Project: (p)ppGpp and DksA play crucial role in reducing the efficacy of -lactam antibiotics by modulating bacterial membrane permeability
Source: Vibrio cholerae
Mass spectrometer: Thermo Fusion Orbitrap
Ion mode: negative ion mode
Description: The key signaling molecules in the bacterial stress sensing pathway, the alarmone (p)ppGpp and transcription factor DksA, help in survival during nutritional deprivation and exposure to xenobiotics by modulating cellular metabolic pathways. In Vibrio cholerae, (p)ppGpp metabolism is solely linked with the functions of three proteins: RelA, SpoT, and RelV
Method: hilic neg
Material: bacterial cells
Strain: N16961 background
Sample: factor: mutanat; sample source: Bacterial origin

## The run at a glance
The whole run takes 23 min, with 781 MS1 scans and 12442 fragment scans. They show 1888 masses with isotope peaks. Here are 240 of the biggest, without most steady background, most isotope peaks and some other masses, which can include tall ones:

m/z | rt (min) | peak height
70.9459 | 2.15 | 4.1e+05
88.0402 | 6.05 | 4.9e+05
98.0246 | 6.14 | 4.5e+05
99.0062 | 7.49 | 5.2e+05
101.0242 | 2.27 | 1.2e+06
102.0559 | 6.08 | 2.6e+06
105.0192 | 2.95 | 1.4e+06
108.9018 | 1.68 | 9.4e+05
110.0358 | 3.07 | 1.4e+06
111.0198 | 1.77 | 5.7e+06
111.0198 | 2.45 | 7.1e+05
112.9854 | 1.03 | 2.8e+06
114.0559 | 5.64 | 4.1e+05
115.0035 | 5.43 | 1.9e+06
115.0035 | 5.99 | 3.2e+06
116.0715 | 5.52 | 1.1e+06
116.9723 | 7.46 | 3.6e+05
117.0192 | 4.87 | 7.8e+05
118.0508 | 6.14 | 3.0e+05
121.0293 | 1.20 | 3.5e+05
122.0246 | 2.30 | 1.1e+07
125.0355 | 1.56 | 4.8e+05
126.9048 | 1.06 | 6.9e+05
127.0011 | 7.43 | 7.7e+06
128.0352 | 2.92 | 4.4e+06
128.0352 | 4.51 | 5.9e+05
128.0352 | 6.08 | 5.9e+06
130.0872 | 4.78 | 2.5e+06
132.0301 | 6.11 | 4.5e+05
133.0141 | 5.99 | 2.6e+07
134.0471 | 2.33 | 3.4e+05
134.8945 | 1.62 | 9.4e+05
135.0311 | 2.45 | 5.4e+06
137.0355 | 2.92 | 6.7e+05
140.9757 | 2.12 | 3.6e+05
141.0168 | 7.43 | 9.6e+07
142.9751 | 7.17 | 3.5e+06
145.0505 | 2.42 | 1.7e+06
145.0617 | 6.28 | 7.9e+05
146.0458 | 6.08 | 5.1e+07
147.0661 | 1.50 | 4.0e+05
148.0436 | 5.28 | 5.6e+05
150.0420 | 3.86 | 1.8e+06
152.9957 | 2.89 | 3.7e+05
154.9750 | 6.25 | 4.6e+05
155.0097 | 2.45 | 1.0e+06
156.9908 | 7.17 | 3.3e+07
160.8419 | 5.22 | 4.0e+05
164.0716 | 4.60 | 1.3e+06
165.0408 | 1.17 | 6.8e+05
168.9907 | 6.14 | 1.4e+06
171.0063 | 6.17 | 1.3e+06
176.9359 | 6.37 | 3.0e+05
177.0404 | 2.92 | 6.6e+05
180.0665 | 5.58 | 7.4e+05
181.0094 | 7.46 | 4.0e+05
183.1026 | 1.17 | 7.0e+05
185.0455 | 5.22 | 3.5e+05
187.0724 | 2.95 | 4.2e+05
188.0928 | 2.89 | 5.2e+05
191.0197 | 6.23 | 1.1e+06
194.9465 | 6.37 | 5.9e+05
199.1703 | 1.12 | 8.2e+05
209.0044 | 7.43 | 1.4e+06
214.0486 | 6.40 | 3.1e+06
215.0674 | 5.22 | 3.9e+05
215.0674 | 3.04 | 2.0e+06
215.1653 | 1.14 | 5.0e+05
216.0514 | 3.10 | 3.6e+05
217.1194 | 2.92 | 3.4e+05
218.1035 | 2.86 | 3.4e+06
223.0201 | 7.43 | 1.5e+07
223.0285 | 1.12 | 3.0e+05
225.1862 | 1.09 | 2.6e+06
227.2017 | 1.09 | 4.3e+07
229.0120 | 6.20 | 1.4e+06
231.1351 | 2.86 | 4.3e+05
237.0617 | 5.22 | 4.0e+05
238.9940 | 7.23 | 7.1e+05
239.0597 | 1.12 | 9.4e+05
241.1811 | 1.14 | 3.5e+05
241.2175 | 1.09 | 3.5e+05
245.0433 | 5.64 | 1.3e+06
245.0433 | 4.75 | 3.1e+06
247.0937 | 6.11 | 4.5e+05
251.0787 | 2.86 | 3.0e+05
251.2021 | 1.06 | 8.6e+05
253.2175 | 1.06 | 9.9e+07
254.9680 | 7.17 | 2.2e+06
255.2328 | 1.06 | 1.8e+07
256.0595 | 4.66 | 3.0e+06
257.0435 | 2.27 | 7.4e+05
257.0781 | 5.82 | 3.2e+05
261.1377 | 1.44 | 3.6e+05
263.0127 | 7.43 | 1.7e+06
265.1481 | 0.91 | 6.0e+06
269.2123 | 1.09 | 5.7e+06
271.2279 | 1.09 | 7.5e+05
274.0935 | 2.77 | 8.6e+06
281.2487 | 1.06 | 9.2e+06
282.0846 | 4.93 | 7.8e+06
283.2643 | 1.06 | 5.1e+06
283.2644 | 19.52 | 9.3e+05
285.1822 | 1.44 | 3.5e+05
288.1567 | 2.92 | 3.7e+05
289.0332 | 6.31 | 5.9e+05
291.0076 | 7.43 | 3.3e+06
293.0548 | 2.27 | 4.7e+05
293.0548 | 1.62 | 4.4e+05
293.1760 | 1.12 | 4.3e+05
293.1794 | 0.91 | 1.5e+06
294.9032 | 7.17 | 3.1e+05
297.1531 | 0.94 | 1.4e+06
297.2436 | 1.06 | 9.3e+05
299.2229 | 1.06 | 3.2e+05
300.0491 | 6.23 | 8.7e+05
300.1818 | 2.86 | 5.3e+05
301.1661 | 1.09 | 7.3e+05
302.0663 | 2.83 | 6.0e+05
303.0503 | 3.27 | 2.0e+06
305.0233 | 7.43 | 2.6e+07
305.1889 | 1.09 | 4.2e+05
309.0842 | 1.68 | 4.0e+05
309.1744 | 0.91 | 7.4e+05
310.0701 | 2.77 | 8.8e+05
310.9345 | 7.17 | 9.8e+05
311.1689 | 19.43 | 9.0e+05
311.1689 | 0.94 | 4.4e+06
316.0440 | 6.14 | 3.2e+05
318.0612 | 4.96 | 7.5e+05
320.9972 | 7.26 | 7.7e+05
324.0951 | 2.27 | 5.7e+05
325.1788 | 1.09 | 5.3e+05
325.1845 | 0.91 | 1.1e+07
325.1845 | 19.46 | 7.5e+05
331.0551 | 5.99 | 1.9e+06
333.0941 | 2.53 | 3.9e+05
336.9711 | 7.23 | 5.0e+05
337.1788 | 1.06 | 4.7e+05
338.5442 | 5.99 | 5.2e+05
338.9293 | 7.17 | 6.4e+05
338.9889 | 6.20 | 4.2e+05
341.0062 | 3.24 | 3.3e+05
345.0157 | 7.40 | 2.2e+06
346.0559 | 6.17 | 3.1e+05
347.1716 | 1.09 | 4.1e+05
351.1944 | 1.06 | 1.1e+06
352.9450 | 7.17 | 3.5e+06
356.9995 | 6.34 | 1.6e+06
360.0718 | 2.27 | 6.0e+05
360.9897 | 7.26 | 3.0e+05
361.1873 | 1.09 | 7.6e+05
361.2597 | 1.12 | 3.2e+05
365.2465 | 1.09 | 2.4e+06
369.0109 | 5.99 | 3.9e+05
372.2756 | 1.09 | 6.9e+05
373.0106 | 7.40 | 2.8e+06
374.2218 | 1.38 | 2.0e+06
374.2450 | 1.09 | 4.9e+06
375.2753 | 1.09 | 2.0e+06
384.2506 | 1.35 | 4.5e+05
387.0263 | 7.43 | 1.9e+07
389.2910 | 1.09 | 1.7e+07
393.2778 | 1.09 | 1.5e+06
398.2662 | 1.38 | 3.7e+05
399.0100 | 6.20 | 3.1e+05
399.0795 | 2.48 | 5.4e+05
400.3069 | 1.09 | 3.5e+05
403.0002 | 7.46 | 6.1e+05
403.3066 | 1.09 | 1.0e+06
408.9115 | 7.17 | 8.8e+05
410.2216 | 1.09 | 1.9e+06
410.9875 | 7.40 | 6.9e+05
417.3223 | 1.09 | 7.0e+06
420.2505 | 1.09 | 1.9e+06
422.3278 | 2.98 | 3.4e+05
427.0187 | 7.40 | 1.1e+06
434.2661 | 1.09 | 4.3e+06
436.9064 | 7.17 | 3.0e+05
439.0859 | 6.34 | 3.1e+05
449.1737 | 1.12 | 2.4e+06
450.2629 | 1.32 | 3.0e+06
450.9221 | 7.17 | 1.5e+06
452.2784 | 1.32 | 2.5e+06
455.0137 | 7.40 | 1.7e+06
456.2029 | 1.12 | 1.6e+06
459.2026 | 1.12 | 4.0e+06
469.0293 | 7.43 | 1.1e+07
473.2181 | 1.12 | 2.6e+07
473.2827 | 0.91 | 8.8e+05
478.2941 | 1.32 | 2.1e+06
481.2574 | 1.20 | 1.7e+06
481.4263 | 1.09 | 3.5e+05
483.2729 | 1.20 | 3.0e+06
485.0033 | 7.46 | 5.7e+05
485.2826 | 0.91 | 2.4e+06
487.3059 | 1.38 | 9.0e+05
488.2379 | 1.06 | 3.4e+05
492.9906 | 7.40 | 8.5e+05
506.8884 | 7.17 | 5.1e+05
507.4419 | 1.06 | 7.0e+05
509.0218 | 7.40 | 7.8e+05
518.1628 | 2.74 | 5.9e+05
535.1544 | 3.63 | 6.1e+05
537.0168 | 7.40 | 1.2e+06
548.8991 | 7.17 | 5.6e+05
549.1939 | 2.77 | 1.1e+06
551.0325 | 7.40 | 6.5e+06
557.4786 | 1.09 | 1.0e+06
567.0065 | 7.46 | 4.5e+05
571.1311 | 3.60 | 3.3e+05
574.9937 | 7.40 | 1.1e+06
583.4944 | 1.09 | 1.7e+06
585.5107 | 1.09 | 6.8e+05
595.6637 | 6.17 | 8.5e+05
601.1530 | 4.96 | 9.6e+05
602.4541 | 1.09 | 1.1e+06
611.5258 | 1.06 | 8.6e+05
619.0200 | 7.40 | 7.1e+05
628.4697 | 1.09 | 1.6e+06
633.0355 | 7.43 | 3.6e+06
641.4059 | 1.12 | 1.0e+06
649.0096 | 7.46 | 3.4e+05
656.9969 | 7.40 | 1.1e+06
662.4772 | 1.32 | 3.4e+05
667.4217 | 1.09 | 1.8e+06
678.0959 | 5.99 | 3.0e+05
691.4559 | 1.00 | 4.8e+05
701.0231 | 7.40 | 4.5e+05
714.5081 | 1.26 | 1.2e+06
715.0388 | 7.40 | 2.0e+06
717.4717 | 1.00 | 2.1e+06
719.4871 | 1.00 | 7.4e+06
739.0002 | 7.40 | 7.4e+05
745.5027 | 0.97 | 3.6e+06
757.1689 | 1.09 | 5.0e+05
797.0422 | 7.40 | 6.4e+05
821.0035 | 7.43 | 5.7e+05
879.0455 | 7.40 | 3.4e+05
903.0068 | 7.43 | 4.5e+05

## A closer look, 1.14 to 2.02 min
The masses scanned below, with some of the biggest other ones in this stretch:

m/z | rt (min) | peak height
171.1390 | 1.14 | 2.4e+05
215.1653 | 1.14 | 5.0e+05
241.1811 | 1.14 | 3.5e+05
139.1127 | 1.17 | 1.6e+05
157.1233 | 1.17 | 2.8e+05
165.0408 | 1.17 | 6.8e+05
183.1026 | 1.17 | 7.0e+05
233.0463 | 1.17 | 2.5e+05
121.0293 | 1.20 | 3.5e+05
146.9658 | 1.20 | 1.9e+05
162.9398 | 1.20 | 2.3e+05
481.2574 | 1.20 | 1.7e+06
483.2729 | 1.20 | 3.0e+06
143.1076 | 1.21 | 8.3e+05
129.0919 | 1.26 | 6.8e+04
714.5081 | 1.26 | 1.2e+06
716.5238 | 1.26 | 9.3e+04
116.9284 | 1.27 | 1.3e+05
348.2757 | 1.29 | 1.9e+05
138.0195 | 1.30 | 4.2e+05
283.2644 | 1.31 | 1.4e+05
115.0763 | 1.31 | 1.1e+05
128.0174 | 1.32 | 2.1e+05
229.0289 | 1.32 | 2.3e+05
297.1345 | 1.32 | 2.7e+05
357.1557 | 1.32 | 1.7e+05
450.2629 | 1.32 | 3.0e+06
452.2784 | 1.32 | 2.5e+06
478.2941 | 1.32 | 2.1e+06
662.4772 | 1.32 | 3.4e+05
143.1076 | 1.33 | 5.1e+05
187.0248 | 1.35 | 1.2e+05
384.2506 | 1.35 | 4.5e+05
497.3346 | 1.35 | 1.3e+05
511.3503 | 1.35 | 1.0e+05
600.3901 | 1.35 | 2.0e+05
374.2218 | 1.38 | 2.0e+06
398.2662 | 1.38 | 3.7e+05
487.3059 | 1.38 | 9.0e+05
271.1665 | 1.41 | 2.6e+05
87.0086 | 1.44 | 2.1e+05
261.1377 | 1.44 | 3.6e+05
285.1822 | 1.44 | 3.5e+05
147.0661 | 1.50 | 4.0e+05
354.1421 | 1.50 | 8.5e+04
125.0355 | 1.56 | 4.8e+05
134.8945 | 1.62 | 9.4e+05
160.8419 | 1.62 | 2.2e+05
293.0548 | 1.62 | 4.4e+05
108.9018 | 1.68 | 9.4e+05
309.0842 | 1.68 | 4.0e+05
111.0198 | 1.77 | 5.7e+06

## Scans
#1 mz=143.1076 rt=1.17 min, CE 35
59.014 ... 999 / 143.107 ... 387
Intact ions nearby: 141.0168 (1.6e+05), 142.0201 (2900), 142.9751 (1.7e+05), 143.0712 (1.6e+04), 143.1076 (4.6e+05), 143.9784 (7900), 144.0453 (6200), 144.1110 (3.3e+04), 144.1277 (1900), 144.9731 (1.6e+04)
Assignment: Ion C8H15O2-, likely [M-H]- of C8H16O2; structure open.
Fragment ions: m/z 59.014 C2H3O2- loss of C6H12; m/z 143.107 C8H15O2- (precursor)
Chance of each structure for C8H16O2 [M-H]-: Hexyl acetate, CCCCCCOC(C)=O 0.21; none of these 0.79

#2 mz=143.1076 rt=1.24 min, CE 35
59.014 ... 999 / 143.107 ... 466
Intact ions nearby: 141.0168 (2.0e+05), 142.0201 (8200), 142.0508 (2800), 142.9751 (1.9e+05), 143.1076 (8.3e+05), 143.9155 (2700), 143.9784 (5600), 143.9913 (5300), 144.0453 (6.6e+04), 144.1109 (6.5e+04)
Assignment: Ion C8H15O2-, likely [M-H]- of C8H16O2; structure open.
Fragment ions: m/z 59.014 C2H3O2- loss of C6H12; m/z 143.107 C8H15O2- (precursor)
Chance of each structure for C8H16O2 [M-H]-: Hexyl acetate, CCCCCCOC(C)=O 0.25; none of these 0.75

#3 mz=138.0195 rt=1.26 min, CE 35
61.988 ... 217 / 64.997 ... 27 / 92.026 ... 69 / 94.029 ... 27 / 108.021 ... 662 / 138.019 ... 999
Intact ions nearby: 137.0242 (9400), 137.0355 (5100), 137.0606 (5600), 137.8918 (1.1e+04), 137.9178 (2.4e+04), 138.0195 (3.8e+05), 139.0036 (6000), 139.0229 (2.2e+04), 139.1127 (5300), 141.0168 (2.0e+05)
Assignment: Ion formula C6H4NO3-; adduct and structure open.

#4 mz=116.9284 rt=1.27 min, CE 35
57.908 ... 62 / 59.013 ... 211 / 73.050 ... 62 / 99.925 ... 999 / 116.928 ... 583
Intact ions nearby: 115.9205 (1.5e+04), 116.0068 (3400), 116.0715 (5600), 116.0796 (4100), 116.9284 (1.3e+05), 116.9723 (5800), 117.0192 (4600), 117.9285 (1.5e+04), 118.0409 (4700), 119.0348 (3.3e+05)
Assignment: Likely inorganic or metal-containing ion.

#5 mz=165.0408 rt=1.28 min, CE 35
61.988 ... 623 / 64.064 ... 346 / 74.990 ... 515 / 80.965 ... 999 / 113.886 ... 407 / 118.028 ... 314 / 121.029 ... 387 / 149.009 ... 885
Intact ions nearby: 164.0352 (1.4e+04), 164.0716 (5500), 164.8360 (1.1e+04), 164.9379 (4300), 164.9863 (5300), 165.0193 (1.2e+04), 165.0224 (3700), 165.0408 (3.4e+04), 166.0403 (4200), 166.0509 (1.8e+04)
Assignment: Ion formula probably C5H9O6-. A better scan would help confirm this. Some main peaks are unassigned, so the spectrum may be mixed. The spectrum may be mixed.

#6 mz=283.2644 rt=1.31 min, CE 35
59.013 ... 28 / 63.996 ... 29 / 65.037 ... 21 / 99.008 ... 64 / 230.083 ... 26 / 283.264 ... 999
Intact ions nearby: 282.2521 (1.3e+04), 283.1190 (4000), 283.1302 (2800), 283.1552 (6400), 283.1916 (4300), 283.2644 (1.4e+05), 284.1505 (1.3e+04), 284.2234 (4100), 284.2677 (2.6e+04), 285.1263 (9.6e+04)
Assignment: Ion formula probably C18H35O2-.

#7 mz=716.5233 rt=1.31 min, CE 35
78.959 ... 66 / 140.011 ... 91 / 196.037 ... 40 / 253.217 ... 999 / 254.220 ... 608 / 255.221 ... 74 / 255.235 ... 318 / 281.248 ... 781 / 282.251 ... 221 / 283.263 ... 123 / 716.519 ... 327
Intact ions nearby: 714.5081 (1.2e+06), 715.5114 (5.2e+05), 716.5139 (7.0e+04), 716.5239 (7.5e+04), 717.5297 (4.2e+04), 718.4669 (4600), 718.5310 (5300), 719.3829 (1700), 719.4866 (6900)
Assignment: Level 3: PE 16:1_18:0 | C39H76NO8P | [M-H]-. Double-bond positions are not determined.
Fragment ions: m/z 78.959 O3P-; m/z 140.011 C2H7NO4P-; m/z 196.037 C5H11NO5P-; m/z 253.217 C16H29O2-; m/z 281.248 C18H33O2-; m/z 283.263 C18H35O2-; m/z 716.519 C39H75NO8P- (precursor)

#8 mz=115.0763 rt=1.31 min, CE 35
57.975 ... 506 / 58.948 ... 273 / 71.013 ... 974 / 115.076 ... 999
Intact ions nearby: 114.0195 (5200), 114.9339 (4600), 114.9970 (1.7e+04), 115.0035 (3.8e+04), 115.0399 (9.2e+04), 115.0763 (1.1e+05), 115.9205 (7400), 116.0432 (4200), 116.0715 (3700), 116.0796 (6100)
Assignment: Ion formula probably C6H11O2-. The spectrum may be mixed.
Fragment ions: m/z 71.013 C3H3O2- loss of C3H8; m/z 115.076 C6H11O2- (precursor)

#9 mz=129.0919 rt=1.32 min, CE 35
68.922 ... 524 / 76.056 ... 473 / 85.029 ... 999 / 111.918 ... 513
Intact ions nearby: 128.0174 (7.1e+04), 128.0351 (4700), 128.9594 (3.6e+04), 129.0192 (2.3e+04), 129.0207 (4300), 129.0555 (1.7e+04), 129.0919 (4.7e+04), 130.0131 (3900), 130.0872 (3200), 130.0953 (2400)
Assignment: Ion formula probably C7H13O2-. Some main peaks are unassigned, so the spectrum may be mixed. The spectrum may be mixed.

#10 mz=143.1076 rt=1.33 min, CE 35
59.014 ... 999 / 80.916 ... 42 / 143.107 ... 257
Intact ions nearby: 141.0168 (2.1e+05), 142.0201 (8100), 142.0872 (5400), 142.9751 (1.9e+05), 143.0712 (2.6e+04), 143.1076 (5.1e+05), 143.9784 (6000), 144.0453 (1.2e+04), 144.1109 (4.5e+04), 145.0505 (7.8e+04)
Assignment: Ion C8H15O2-, likely [M-H]- of C8H16O2; structure open.
Fragment ions: m/z 59.014 C2H3O2- loss of C6H12; m/z 143.107 C8H15O2- (precursor)
Chance of each structure for C8H16O2 [M-H]-: Hexyl acetate, CCCCCCOC(C)=O 0.25; none of these 0.75

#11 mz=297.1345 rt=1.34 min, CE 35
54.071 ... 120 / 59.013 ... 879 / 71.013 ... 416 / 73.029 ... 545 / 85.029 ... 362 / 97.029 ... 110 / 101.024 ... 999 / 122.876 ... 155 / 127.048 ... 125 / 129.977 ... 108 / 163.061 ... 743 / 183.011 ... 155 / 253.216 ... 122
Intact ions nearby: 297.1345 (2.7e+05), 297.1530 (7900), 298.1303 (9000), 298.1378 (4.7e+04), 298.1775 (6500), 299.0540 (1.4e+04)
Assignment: Ion formula C15H21O6-; adduct and structure open.
Fragment ions: m/z 59.013 C2H3O2-; m/z 71.013 C3H3O2-; m/z 73.029 C3H5O2-; m/z 85.029 C4H5O2-; m/z 97.029 C5H5O2-; m/z 101.024 C4H5O3- loss of C11H16O3; m/z 163.061 C6H11O5- loss of C9H10O

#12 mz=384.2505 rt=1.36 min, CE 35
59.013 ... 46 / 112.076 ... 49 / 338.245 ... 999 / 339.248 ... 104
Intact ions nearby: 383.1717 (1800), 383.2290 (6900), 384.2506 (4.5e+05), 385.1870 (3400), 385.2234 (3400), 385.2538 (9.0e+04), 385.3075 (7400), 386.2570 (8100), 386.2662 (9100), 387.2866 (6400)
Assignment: Ion formula C19H34N3O5-; adduct and structure open.
Fragment ions: m/z 59.013 C2H3O2-; m/z 112.076 C6H10NO-; m/z 338.245 C18H32N3O3- loss of CH2O2

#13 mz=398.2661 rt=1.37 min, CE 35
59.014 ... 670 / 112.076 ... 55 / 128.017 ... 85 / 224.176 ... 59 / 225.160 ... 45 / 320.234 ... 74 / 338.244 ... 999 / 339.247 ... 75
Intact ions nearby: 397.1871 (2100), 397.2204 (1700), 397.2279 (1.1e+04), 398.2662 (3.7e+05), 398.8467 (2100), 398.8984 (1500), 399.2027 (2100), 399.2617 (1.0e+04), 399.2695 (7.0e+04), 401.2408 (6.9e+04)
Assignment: Ion formula probably C20H36N3O5-.
Fragment ions: m/z 59.014 C2H3O2-; m/z 112.076 C6H10NO-; m/z 224.176 C12H22N3O- loss of C8H14O4; m/z 225.160 C12H21N2O2- loss of C8H15NO3; m/z 320.234 C18H30N3O2- loss of C2H6O3; m/z 338.244 C18H32N3O3- loss of C2H4O2

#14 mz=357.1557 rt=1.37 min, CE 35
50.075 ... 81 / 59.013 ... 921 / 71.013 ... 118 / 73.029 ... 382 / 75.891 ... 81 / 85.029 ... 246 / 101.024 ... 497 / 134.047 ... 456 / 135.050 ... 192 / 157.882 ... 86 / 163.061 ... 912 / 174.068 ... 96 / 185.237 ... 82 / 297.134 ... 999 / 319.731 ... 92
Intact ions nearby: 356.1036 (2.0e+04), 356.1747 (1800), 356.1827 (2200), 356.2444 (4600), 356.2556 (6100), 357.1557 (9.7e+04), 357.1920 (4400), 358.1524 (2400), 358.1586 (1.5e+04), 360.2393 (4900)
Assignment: Ion formula C17H25O8-; adduct and structure open.
Fragment ions: m/z 59.013 C2H3O2-; m/z 71.013 C3H3O2-; m/z 73.029 C3H5O2-; m/z 85.029 C4H5O2-; m/z 101.024 C4H5O3-; m/z 163.061 C6H11O5- loss of C11H14O3; m/z 297.134 C15H21O6- loss of C2H4O2

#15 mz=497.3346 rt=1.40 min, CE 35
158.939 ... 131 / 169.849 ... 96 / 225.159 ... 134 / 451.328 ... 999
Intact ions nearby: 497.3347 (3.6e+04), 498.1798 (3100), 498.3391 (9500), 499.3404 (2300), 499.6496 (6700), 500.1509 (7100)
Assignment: Ion formula C25H45N4O6-; adduct and structure open.
Fragment ions: m/z 225.159 C12H21N2O2-; m/z 451.328 C24H43N4O4- loss of CH2O2

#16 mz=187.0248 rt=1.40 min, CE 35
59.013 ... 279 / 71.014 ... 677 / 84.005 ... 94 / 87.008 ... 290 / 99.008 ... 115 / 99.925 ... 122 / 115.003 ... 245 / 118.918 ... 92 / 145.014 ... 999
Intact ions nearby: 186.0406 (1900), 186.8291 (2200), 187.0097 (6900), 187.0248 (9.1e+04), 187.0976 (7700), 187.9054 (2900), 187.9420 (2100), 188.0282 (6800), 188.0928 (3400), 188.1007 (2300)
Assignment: Ion formula C7H7O6-; adduct and structure open.
Fragment ions: m/z 59.013 C2H3O2- loss of C5H4O4; m/z 71.014 C3H3O2- loss of C4H4O4; m/z 87.008 C3H3O3- loss of C4H4O3; m/z 99.008 C4H3O3- loss of C3H4O3; m/z 115.003 C4H3O4- loss of C3H4O2; m/z 145.014 C5H5O5- loss of C2H2O

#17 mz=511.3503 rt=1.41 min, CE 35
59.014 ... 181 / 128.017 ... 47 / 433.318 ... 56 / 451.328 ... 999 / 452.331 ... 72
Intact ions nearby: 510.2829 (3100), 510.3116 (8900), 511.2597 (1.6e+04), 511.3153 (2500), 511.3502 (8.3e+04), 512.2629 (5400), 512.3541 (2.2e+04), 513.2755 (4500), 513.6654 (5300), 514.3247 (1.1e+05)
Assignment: [M+CH3COO]- of C24H44N4O4; best candidate, uncertain: O=C1CCCCC(=O)NCCCCCCNC(=O)CCCCC(=O)NCCCCCCN1. Likely class: Lactams.
Fragment ions: m/z 59.014 C2H3O2-; m/z 433.318 C24H41N4O3- loss of C2H6O3; m/z 451.328 C24H43N4O4- loss of C2H4O2
Chance of each structure for C24H44N4O4 [M+CH3COO]-: O=C1CCCCC(=O)NCCCCCCNC(=O)CCCCC(=O)NCCCCCCN1 0.64; none of these 0.36

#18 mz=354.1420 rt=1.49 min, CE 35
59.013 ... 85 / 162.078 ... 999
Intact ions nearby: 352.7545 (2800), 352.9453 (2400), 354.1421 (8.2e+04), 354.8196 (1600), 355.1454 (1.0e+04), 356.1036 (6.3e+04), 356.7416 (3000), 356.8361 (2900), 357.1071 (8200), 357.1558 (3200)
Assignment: Ion C14H20N5O6-, likely [M+CH3COO]- of C12H17N5O4; structure open.
Fragment ions: m/z 59.013 C2H3O2-; m/z 162.078 C7H8N5- loss of C7H12O6
Chance of each structure for C12H17N5O4 [M+CH3COO]-: N6,N6-Dimethyladenosine, CN(C)c1ncnc2c1ncn2C1OC(CO)C(O)C1O 0.18; n6-ethyladenosine, CCNc1ncnc2c1ncn2C1OC(CO)C(O)C1O 0.04; none of these 0.78

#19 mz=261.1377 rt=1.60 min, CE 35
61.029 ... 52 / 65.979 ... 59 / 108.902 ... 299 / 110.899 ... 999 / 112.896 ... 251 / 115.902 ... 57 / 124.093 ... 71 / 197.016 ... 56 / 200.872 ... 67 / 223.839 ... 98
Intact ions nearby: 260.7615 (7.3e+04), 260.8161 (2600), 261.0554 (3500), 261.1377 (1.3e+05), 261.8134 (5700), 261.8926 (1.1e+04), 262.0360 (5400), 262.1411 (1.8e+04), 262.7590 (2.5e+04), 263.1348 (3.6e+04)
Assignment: Ion formula probably C12H22ClN2O2-. Another ion of the same compound would help confirm this. Some main peaks are unassigned, so the spectrum may be mixed.

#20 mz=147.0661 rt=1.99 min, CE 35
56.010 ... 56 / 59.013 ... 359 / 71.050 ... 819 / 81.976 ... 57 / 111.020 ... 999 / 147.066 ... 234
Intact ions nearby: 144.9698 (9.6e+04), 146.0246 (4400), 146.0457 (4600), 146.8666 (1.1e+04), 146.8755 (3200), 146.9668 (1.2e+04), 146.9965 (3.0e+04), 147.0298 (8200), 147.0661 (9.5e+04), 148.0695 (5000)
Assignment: Ion formula C6H11O4-; adduct and structure open.
Fragment ions: m/z 59.013 C2H3O2- loss of C4H8O2; m/z 71.050 C4H7O- loss of C2H4O3; m/z 147.066 C6H11O4- (precursor)

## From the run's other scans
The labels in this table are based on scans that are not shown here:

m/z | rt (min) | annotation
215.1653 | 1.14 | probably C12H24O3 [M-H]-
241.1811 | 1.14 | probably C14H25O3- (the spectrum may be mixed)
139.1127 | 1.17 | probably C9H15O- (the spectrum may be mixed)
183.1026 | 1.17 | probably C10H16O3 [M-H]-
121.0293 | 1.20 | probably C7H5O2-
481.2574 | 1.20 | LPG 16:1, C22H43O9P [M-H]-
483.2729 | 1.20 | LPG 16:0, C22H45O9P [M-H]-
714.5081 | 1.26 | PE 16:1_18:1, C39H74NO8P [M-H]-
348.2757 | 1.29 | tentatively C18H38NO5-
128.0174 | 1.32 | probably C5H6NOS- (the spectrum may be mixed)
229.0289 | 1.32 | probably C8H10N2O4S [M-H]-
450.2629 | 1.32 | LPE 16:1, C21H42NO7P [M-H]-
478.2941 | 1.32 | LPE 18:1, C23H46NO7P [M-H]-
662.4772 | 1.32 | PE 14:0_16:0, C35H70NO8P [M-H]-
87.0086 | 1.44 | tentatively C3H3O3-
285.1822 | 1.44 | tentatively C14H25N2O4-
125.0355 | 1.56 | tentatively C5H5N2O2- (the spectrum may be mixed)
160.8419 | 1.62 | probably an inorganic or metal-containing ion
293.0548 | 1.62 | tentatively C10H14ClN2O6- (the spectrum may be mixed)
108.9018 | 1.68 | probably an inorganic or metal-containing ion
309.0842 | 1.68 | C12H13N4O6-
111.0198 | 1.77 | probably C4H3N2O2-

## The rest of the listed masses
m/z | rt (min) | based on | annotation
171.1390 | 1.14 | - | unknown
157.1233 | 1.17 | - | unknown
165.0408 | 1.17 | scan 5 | tentatively C5H9O6- (the spectrum may be mixed)
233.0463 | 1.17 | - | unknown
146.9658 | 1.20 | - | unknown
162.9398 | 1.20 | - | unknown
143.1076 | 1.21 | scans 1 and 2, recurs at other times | probably C8H16O2 [M-H]- (perhaps background, or a peak's tail)
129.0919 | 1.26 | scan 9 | tentatively C7H13O2- (the spectrum may be mixed)
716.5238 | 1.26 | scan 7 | PE 16:1_18:0, C39H76NO8P [M-H]-
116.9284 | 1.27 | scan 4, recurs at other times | probably an inorganic or metal-containing ion (perhaps background, or a peak's tail)
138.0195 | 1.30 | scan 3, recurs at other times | probably C6H4NO3- (perhaps background, or a peak's tail)
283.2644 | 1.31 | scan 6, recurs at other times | tentatively C18H35O2- (perhaps background, or a peak's tail)
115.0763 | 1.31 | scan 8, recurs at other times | tentatively C6H11O2- (the spectrum may be mixed) (perhaps background, or a peak's tail)
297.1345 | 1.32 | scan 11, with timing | C15H21O6-, probably an in-source fragment of the molecule that gives 357.1557 (C17H25O8-)
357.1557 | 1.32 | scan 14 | C17H25O8-
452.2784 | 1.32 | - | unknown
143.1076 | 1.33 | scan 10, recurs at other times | probably C8H16O2 [M-H]- (perhaps background, or a peak's tail)
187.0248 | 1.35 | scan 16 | C7H7O6-
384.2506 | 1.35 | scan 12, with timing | probably [M+HCOO]- of the molecule that gives 398.2662 (tentatively C18H33N3O3)
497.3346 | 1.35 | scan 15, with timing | probably [M+HCOO]- of the molecule that gives 511.3503 (tentatively O=C1CCCCC(=O)NCCCCCCNC(=O)CCCCC(=O)NCCCCCCN1), usually a lab contaminant
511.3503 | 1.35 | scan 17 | tentatively O=C1CCCCC(=O)NCCCCCCNC(=O)CCCCC(=O)NCCCCCCN1, C24H44N4O4 [M+CH3COO]-, usually a lab contaminant
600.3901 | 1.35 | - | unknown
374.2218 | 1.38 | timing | probably [M+Cl]- of the molecule that gives 398.2662 (tentatively C18H33N3O3)
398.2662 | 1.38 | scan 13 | tentatively C20H36N3O5-, which with 384.2506 and 374.2218 fits [M+CH3COO]- of C18H33N3O3
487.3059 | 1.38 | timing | probably [M+Cl]- of the molecule that gives 511.3503 (tentatively O=C1CCCCC(=O)NCCCCCCNC(=O)CCCCC(=O)NCCCCCCN1), usually a lab contaminant
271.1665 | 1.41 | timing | probably [M+HCOO]- of the molecule that gives 285.1822 (tentatively C12H22N2O2)
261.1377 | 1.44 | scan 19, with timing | probably [M+Cl]- of the molecule that gives 285.1822 (tentatively C12H22N2O2)
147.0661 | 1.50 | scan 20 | C6H11O4-
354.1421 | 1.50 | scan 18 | probably C12H17N5O4 [M+CH3COO]-
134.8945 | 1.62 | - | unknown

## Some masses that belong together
- At 1.35 min, 3 masses probably come from one molecule, tentatively O=C1CCCCC(=O)NCCCCCCNC(=O)CCCCC(=O)NCCCCCCN1 (C24H44N4O4), usually a lab contaminant: 511.3503 [M+CH3COO]-, 497.3346 [M+HCOO]- and 487.3059 [M+Cl]-.
- At 1.38 min, 3 masses probably come from one molecule, C18H33N3O3: 398.2662 [M+CH3COO]-, 384.2506 [M+HCOO]- and 374.2218 [M+Cl]-.
- At 1.44 min, 3 masses probably come from one molecule, C12H22N2O2: 285.1822 [M+CH3COO]-, 271.1665 [M+HCOO]- and 261.1377 [M+Cl]-.